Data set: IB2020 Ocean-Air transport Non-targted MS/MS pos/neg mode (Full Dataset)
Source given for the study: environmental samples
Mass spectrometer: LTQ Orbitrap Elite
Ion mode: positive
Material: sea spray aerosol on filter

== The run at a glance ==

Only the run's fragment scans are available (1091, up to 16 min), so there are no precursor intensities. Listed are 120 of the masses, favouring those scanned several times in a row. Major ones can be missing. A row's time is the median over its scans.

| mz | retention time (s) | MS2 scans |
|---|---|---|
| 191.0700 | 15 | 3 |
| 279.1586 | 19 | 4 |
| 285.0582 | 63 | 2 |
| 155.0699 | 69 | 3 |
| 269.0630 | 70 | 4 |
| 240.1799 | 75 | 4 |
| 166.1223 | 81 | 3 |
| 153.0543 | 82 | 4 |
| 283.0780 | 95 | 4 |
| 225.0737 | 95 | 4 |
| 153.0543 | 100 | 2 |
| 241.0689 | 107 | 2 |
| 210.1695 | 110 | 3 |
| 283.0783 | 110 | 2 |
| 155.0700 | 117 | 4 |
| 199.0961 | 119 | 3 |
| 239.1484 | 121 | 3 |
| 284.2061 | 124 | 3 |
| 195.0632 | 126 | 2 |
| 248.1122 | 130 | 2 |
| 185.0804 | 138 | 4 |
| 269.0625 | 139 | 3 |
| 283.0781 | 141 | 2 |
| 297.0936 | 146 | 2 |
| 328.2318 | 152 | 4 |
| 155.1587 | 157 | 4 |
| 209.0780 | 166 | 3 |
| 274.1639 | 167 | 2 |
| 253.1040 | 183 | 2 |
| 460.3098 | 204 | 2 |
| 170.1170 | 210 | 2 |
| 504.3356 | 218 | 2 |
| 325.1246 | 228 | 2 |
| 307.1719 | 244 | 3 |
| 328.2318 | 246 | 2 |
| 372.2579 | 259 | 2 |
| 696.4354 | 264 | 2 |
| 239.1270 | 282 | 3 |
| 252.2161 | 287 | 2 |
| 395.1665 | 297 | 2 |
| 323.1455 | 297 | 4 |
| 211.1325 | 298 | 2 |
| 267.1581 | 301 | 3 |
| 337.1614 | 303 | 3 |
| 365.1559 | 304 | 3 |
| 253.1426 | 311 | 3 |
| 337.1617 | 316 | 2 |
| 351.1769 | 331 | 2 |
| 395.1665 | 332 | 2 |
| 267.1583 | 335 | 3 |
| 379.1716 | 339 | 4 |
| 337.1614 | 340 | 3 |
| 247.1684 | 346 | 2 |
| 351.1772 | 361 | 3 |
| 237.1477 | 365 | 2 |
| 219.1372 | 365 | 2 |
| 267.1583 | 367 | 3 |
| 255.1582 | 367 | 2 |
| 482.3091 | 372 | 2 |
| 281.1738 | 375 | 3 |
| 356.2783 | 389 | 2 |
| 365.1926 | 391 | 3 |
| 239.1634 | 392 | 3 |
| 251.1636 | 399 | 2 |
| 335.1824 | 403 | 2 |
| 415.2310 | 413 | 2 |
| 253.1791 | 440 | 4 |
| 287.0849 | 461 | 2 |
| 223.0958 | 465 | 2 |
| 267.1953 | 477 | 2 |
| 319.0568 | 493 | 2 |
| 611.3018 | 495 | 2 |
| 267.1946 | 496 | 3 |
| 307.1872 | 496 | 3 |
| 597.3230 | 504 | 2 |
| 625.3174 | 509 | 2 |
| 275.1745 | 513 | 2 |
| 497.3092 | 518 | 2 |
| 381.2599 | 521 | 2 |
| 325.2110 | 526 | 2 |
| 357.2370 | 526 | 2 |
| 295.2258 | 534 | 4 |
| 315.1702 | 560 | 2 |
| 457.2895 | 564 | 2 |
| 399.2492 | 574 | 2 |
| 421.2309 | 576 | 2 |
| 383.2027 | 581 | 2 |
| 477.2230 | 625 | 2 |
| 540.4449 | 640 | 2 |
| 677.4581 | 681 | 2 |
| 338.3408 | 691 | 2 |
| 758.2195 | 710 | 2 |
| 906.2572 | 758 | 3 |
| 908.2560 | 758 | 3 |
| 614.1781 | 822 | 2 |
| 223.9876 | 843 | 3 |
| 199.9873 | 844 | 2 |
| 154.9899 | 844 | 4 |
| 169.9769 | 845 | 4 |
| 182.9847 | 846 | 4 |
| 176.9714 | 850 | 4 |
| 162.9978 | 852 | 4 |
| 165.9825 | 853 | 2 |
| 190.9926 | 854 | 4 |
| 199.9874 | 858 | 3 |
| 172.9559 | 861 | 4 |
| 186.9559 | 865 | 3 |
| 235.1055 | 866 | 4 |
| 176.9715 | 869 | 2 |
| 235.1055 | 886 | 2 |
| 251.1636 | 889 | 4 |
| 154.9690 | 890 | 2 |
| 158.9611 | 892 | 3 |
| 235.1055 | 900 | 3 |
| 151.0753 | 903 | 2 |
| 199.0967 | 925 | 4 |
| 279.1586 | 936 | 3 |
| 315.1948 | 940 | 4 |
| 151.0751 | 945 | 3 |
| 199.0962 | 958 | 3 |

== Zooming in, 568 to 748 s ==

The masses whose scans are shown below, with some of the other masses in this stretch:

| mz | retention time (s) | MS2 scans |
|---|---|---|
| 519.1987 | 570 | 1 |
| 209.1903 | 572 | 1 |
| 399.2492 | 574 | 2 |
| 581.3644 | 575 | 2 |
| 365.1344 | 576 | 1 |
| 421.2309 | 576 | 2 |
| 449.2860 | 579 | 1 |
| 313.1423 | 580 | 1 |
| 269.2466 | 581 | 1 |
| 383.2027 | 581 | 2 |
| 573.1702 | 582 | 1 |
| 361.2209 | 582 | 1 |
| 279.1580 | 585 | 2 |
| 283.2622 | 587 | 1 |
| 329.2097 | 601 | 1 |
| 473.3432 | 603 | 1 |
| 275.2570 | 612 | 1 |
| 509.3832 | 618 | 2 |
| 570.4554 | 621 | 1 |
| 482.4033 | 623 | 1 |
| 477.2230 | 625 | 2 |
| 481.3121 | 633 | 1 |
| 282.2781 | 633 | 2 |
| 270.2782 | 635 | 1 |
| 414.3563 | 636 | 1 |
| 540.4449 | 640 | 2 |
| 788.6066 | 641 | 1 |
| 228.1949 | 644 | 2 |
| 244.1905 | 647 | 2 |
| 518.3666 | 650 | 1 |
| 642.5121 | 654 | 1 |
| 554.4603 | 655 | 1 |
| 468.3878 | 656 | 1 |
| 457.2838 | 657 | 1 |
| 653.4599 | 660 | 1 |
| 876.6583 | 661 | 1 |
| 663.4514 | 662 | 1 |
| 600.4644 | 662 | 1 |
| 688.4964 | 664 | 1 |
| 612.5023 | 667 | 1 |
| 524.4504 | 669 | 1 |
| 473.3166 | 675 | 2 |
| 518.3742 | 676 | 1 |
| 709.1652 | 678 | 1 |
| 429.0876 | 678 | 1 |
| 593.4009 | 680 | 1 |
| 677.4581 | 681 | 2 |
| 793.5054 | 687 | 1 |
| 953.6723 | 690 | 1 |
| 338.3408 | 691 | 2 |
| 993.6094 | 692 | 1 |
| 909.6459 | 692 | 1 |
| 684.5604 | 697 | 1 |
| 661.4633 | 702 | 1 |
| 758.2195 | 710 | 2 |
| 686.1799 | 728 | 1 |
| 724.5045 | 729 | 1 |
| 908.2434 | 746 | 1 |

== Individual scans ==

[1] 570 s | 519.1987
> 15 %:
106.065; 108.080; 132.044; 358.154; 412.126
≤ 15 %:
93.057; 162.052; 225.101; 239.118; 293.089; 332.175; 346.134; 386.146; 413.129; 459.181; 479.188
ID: C29H26F3N4O2+; most likely C29H25F3N4O2 as [M+H]+. No structure assigned. Class: Benzene and substituted derivatives.
Peaks: 412.126 C22H17F3N3O2+; 358.154 C22H20N3O2+; 293.089 C15H12F3N2O+; 162.052 C7H7F3N+; 108.080 C7H10N+; 106.065 C7H8N+

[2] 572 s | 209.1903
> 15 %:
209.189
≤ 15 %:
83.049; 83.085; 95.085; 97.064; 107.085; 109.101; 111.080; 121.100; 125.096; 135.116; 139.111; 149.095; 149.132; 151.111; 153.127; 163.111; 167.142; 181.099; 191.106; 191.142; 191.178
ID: Ion formula C14H25O+; adduct and structure open.
Possible structures for C14H26O2 [M+H-H2O]+ (probability): 2,4,7,9-Tetramethyl-5-decyne-4,7-diol, CC(C)CC(C)(O)C#CC(C)(O)CC(C)C: 20%; not listed: 80%
Peaks: 209.189 C14H25O+ precursor; 191.178 C14H23+; 167.142 C11H19O+; 153.127 C10H17O+; 151.111 C10H15O+; 149.132 C11H17+; 139.111 C9H15O+; 135.116 C10H15+; 125.096 C8H13O+; 121.100 C9H13+; 111.080 C7H11O+; 109.101 C8H13+; 107.085 C8H11+; 97.064 C6H9O+; 95.085 C7H11+; 83.085 C6H11+; 83.049 C5H7O+

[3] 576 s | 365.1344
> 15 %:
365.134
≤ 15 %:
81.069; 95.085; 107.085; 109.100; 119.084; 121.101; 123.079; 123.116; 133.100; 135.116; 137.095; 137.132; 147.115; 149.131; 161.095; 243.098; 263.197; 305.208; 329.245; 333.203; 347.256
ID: Best ion formula, uncertain: C20H22NaO5+.
Peaks: 365.134 C20H22NaO5+ precursor; 243.098 C13H16NaO3+; 161.095 C11H13O+; 137.132 C10H17+; 137.095 C9H13O+; 135.116 C10H15+; 133.100 C10H13+; 123.116 C9H15+; 123.079 C8H11O+; 121.101 C9H13+; 119.084 C9H11+; 109.100 C8H13+; 107.085 C8H11+; 95.085 C7H11+; 81.069 C6H9+

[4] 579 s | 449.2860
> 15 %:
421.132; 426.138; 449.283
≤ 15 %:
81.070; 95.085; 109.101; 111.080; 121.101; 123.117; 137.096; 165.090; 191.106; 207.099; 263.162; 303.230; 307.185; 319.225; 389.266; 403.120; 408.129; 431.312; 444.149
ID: Small ions: 123.117 C9H15+, 121.101 C9H13+, 111.080 C7H11O+, 109.101 C8H13+, 95.085 C7H11+.

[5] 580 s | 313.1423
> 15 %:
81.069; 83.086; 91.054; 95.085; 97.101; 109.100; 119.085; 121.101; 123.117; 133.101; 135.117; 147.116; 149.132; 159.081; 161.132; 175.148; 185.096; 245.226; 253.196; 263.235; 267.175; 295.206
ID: Ion formula C19H21O4+; adduct and structure open. This scan alone may not settle the call.
Peaks: 185.096 C13H13O+; 161.132 C12H17+; 159.081 C11H11O+; 149.132 C11H17+; 147.116 C11H15+; 135.117 C10H15+; 133.101 C10H13+; 123.117 C9H15+; 121.101 C9H13+; 119.085 C9H11+; 109.100 C8H13+; 97.101 C7H13+; 95.085 C7H11+; 91.054 C7H7+; 83.086 C6H11+; 81.069 C6H9+

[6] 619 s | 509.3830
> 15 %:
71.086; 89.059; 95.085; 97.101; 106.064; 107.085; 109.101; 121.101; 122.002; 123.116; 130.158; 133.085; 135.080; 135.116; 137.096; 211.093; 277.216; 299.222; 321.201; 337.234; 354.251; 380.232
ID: [M+H]+ of C31H48N4O2; best candidate, uncertain: CCCCCCCCNC(=O)Nc1ccc(Cc2ccc(NC(=O)NCCCCCCCC)cc2)cc1. This scan alone may not settle the call.
Possible structures for C31H48N4O2 [M+H]+ (probability): CCCCCCCCNC(=O)Nc1ccc(Cc2ccc(NC(=O)NCCCCCCCC)cc2)cc1: 57%; CCCCC(CC)CNC(=O)Nc1ccc(Cc2ccc(NC(=O)NCC(CC)CCCC)cc2)cc1: 3%; not listed: 40%
Peaks: 380.232 C23H30N3O2+; 299.222 C18H27N4+; 137.096 C9H13O+; 135.116 C10H15+; 135.080 C9H11O+; 130.158 C8H20N+; 123.116 C9H15+; 121.101 C9H13+; 109.101 C8H13+; 107.085 C8H11+; 106.064 C7H8N+; 97.101 C7H13+; 95.085 C7H11+; 71.086 C5H11+

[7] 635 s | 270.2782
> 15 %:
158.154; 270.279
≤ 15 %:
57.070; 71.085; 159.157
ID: C17H36NO+; most likely C17H35NO as [M+H]+. No structure assigned.
Peaks: 270.279 C17H36NO+ precursor; 158.154 C9H20NO+; 71.085 C5H11+

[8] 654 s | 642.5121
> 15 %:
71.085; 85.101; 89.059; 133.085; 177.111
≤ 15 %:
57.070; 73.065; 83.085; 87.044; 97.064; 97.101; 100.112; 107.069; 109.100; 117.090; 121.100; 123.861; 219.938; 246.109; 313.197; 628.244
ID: [M+NH4]+ of C33H68O10; a weak lead is CCCCCCCCCCCCCCCOCCOCCOCCOCCOCCOCCOCCOCCOCCO or something close to it.
Peaks: 177.111 C8H17O4+; 133.085 C6H13O3+; 117.090 C6H13O2+; 109.100 C8H13+; 107.069 C4H11O3+; 97.101 C7H13+; 89.059 C4H9O2+; 87.044 C4H7O2+; 85.101 C6H13+; 83.085 C6H11+; 73.065 C4H9O+; 71.085 C5H11+; 57.070 C4H9+

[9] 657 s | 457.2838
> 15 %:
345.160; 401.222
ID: Best ion formula, uncertain: C28H42O3P+.
Possible structures for C28H41O3P [M+H]+ (probability): CC(C)(C)c1cc(C(C)(C)C)c2op(O)oc3c(C(C)(C)C)cc(C(C)(C)C)cc3c2c1: 27%; not listed: 73%
Peaks: 401.222 C24H34O3P+; 345.160 C20H26O3P+

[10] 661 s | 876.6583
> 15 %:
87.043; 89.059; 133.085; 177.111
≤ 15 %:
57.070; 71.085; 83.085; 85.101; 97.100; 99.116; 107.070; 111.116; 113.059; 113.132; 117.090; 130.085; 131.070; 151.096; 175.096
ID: [M+NH4]+ of C44H90O15; a weak lead is CCCCCCCCCCCCCCCCOCCOCCOCCOCCOCCOCCOCCOCCOCCOCCOCCOCCOCCOCCO or something close to it.
Possible structures for C44H90O15 [M+NH4]+ (probability): CCCCCCCCCCCCCCCCOCCOCCOCCOCCOCCOCCOCCOCCOCCOCCOCCOCCOCCOCCO: 43%; not listed: 57%
Peaks: 177.111 C8H17O4+; 133.085 C6H13O3+; 131.070 C6H11O3+; 117.090 C6H13O2+; 111.116 C8H15+; 107.070 C4H11O3+; 97.100 C7H13+; 89.059 C4H9O2+; 87.043 C4H7O2+; 85.101 C6H13+; 83.085 C6H11+

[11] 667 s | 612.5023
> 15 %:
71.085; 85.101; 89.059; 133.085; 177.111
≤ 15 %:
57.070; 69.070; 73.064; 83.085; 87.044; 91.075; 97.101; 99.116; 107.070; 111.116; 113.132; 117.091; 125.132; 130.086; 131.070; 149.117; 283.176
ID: [M+NH4]+ of C32H66O9; a weak lead is CCCCCCCCCCCCCCCCOCCOCCOCCOCCOCCOCCOCCOCCO or something close to it. Class: Organooxygen compounds.
Peaks: 117.091 C6H13O2+; 111.116 C8H15+; 107.070 C4H11O3+; 97.101 C7H13+; 87.044 C4H7O2+; 85.101 C6H13+; 83.085 C6H11+; 73.064 C4H9O+; 71.085 C5H11+; 57.070 C4H9+

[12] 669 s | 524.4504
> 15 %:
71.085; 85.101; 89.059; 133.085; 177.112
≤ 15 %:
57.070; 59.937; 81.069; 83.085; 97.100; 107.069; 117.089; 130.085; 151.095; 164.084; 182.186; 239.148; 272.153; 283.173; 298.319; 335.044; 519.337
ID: [M+NH4]+ of C28H58O7; a weak lead is CCCCCCCCCCCCCCCCOCCOCCOCCOCCOCCOCCO or something close to it.
Peaks: 151.095 C6H15O4+; 107.069 C4H11O3+; 85.101 C6H13+; 83.085 C6H11+; 71.085 C5H11+; 57.070 C4H9+

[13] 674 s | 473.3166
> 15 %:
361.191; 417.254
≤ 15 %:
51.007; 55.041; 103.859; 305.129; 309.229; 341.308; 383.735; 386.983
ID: Best ion formula, uncertain: C29H46O3P+.
Peaks: 417.254 C25H38O3P+; 361.191 C21H30O3P+; 305.129 C17H22O3P+

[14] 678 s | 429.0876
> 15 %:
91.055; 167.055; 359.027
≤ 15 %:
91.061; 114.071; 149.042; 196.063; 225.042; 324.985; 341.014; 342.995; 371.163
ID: Likely siloxane background ion.

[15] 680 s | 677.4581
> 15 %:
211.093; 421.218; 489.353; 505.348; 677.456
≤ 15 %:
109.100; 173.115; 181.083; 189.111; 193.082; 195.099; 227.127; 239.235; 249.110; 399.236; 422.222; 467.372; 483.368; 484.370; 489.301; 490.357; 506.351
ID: Best ion formula, uncertain: C37H66NaO9+.
Peaks: 677.456 C37H66NaO9+ precursor; 505.348 C28H50NaO6+; 489.353 C28H50NaO5+; 467.372 C28H51O5+; 421.218 C21H34NaO7+; 399.236 C21H35O7+; 227.127 C12H19O4+; 211.093 C9H16NaO4+; 195.099 C9H16NaO3+; 193.082 C9H14NaO3+; 189.111 C9H17O4+; 173.115 C9H17O3+; 109.100 C8H13+

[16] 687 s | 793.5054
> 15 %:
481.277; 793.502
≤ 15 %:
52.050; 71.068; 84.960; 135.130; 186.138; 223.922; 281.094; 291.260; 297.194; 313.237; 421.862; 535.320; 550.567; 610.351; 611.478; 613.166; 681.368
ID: Best ion formula, uncertain: C42H74NaO12+. This scan alone may not settle the call.

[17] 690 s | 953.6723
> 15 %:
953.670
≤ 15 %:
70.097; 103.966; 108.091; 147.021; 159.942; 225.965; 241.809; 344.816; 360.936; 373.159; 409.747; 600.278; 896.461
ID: Best ion formula, uncertain: C48H98NaO16+. This ion alone may not settle the call.

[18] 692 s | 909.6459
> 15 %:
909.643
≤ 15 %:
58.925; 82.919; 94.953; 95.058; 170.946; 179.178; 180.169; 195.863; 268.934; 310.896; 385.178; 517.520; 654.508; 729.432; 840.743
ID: Best ion formula, uncertain: C46H94NaO15+. This ion alone may not settle the call.

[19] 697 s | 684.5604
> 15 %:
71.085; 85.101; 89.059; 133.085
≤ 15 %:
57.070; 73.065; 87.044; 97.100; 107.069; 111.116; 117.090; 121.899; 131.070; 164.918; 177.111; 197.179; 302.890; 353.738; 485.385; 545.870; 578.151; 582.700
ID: [M+NH4]+ of C36H74O10; a weak lead is CCCCCCCCCCCCCCCCCCOCCOCCOCCOCCOCCOCCOCCOCCOCCO or something close to it.
Peaks: 131.070 C6H11O3+; 117.090 C6H13O2+; 111.116 C8H15+; 107.069 C4H11O3+; 97.100 C7H13+; 87.044 C4H7O2+; 85.101 C6H13+; 73.065 C4H9O+; 71.085 C5H11+; 57.070 C4H9+

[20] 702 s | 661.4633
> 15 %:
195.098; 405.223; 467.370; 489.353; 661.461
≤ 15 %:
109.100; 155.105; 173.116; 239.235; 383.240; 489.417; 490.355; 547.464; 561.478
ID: Best ion formula, uncertain: C37H66NaO8+.
Peaks: 661.461 C37H66NaO8+ precursor; 489.353 C28H50NaO5+; 405.223 C21H34NaO6+; 383.240 C21H35O6+; 195.098 C9H16NaO3+; 173.116 C9H17O3+; 109.100 C8H13+

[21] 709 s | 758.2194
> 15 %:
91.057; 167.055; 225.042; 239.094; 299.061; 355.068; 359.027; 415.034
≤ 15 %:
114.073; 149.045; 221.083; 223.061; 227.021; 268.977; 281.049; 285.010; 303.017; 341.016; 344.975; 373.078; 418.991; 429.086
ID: Likely siloxane background ion.

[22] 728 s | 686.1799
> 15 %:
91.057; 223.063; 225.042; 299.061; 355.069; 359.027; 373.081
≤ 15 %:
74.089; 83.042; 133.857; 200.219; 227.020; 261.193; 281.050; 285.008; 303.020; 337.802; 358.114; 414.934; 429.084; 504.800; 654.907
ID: Likely siloxane background ion.

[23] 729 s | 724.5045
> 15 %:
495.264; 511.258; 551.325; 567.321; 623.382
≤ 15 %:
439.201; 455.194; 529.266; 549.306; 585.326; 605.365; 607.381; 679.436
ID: Formula candidates: C44H71NO5P+ 0.11.

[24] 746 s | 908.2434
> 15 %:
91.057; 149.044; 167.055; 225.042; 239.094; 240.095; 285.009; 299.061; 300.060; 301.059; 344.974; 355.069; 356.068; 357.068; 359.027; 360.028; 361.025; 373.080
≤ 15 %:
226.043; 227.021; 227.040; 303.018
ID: Likely siloxane background ion.

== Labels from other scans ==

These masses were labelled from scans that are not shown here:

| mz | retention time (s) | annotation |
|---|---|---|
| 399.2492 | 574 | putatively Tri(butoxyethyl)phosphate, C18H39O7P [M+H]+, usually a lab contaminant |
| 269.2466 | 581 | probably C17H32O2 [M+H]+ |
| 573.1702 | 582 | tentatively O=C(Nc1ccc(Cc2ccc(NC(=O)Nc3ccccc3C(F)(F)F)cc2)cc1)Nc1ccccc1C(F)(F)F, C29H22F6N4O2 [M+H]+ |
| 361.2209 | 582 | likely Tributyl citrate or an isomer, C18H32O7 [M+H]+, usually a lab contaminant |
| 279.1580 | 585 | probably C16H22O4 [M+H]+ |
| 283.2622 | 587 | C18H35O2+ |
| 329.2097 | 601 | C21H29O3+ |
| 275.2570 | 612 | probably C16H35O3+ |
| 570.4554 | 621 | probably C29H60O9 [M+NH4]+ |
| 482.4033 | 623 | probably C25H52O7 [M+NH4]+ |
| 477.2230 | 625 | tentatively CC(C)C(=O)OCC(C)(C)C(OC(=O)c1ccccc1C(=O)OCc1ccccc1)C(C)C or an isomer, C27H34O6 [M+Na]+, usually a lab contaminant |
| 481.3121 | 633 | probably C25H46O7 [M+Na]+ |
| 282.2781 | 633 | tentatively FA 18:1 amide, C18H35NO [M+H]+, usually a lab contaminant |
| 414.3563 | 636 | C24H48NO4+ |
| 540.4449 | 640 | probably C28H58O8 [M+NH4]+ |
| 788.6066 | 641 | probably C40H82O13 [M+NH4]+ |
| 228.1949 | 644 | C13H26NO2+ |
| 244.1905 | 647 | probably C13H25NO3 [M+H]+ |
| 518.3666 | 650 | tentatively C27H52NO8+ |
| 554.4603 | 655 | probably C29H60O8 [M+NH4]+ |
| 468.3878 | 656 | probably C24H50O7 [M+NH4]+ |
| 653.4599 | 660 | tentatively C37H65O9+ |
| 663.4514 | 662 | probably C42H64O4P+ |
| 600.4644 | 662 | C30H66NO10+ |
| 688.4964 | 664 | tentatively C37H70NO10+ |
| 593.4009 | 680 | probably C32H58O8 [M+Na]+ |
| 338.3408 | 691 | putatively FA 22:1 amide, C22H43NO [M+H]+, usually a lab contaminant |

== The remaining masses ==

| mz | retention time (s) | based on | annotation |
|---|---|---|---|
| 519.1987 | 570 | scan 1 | probably C29H25F3N4O2 [M+H]+ |
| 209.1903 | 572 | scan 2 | C14H25O+ |
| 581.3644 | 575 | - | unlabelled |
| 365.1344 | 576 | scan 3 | tentatively C20H22NaO5+ |
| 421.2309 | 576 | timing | probably [M+Na]+ of the molecule that gives 399.2492 (putatively Tri(butoxyethyl)phosphate), usually a lab contaminant |
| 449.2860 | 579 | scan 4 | unlabelled |
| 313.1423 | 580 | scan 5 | probably C19H21O4+ |
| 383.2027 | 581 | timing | probably [M+Na]+ of the molecule that gives 361.2209 (likely Tributyl citrate or an isomer), usually a lab contaminant |
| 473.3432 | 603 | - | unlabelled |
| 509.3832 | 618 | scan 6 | tentatively CCCCCCCCNC(=O)Nc1ccc(Cc2ccc(NC(=O)NCCCCCCCC)cc2)cc1, C31H48N4O2 [M+H]+, usually a lab contaminant |
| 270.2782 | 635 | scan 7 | probably C17H35NO [M+H]+ |
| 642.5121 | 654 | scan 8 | tentatively CCCCCCCCCCCCCCCOCCOCCOCCOCCOCCOCCOCCOCCOCCO or an isomer, C33H68O10 [M+NH4]+, usually a lab contaminant |
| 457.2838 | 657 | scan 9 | tentatively C28H42O3P+ |
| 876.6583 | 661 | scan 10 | tentatively CCCCCCCCCCCCCCCCOCCOCCOCCOCCOCCOCCOCCOCCOCCOCCOCCOCCOCCOCCO or an isomer, C44H90O15 [M+NH4]+, usually a lab contaminant |
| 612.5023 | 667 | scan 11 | tentatively CCCCCCCCCCCCCCCCOCCOCCOCCOCCOCCOCCOCCOCCO or an isomer, C32H66O9 [M+NH4]+, usually a lab contaminant |
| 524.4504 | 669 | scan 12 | tentatively CCCCCCCCCCCCCCCCOCCOCCOCCOCCOCCOCCO or an isomer, C28H58O7 [M+NH4]+, usually a lab contaminant |
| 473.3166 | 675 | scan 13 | tentatively C29H46O3P+ |
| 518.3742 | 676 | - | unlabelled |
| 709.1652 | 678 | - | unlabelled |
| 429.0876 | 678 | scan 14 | probably a siloxane background ion |
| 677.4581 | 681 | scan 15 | tentatively C37H66NaO9+ |
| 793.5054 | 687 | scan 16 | tentatively C42H74NaO12+ |
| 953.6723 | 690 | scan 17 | tentatively C48H98NaO16+ |
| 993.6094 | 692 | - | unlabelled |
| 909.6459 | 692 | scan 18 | tentatively C46H94NaO15+ |
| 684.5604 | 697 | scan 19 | tentatively CCCCCCCCCCCCCCCCCCOCCOCCOCCOCCOCCOCCOCCOCCOCCO or an isomer, C36H74O10 [M+NH4]+, usually a lab contaminant |
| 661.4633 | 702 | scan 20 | tentatively C37H66NaO8+ |
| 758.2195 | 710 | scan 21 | probably a siloxane background ion |
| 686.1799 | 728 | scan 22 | probably a siloxane background ion |
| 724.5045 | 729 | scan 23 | unlabelled |
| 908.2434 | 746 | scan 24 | probably a siloxane background ion |

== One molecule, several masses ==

- At 574 s, 2 masses probably come from one molecule, putatively Tri(butoxyethyl)phosphate (C18H39O7P), usually a lab contaminant: 399.2492 [M+H]+ and 421.2309 [M+Na]+.
- At 582 s, 2 masses probably come from one molecule, likely Tributyl citrate or an isomer (C18H32O7), usually a lab contaminant: 361.2209 [M+H]+ and 383.2027 [M+Na]+.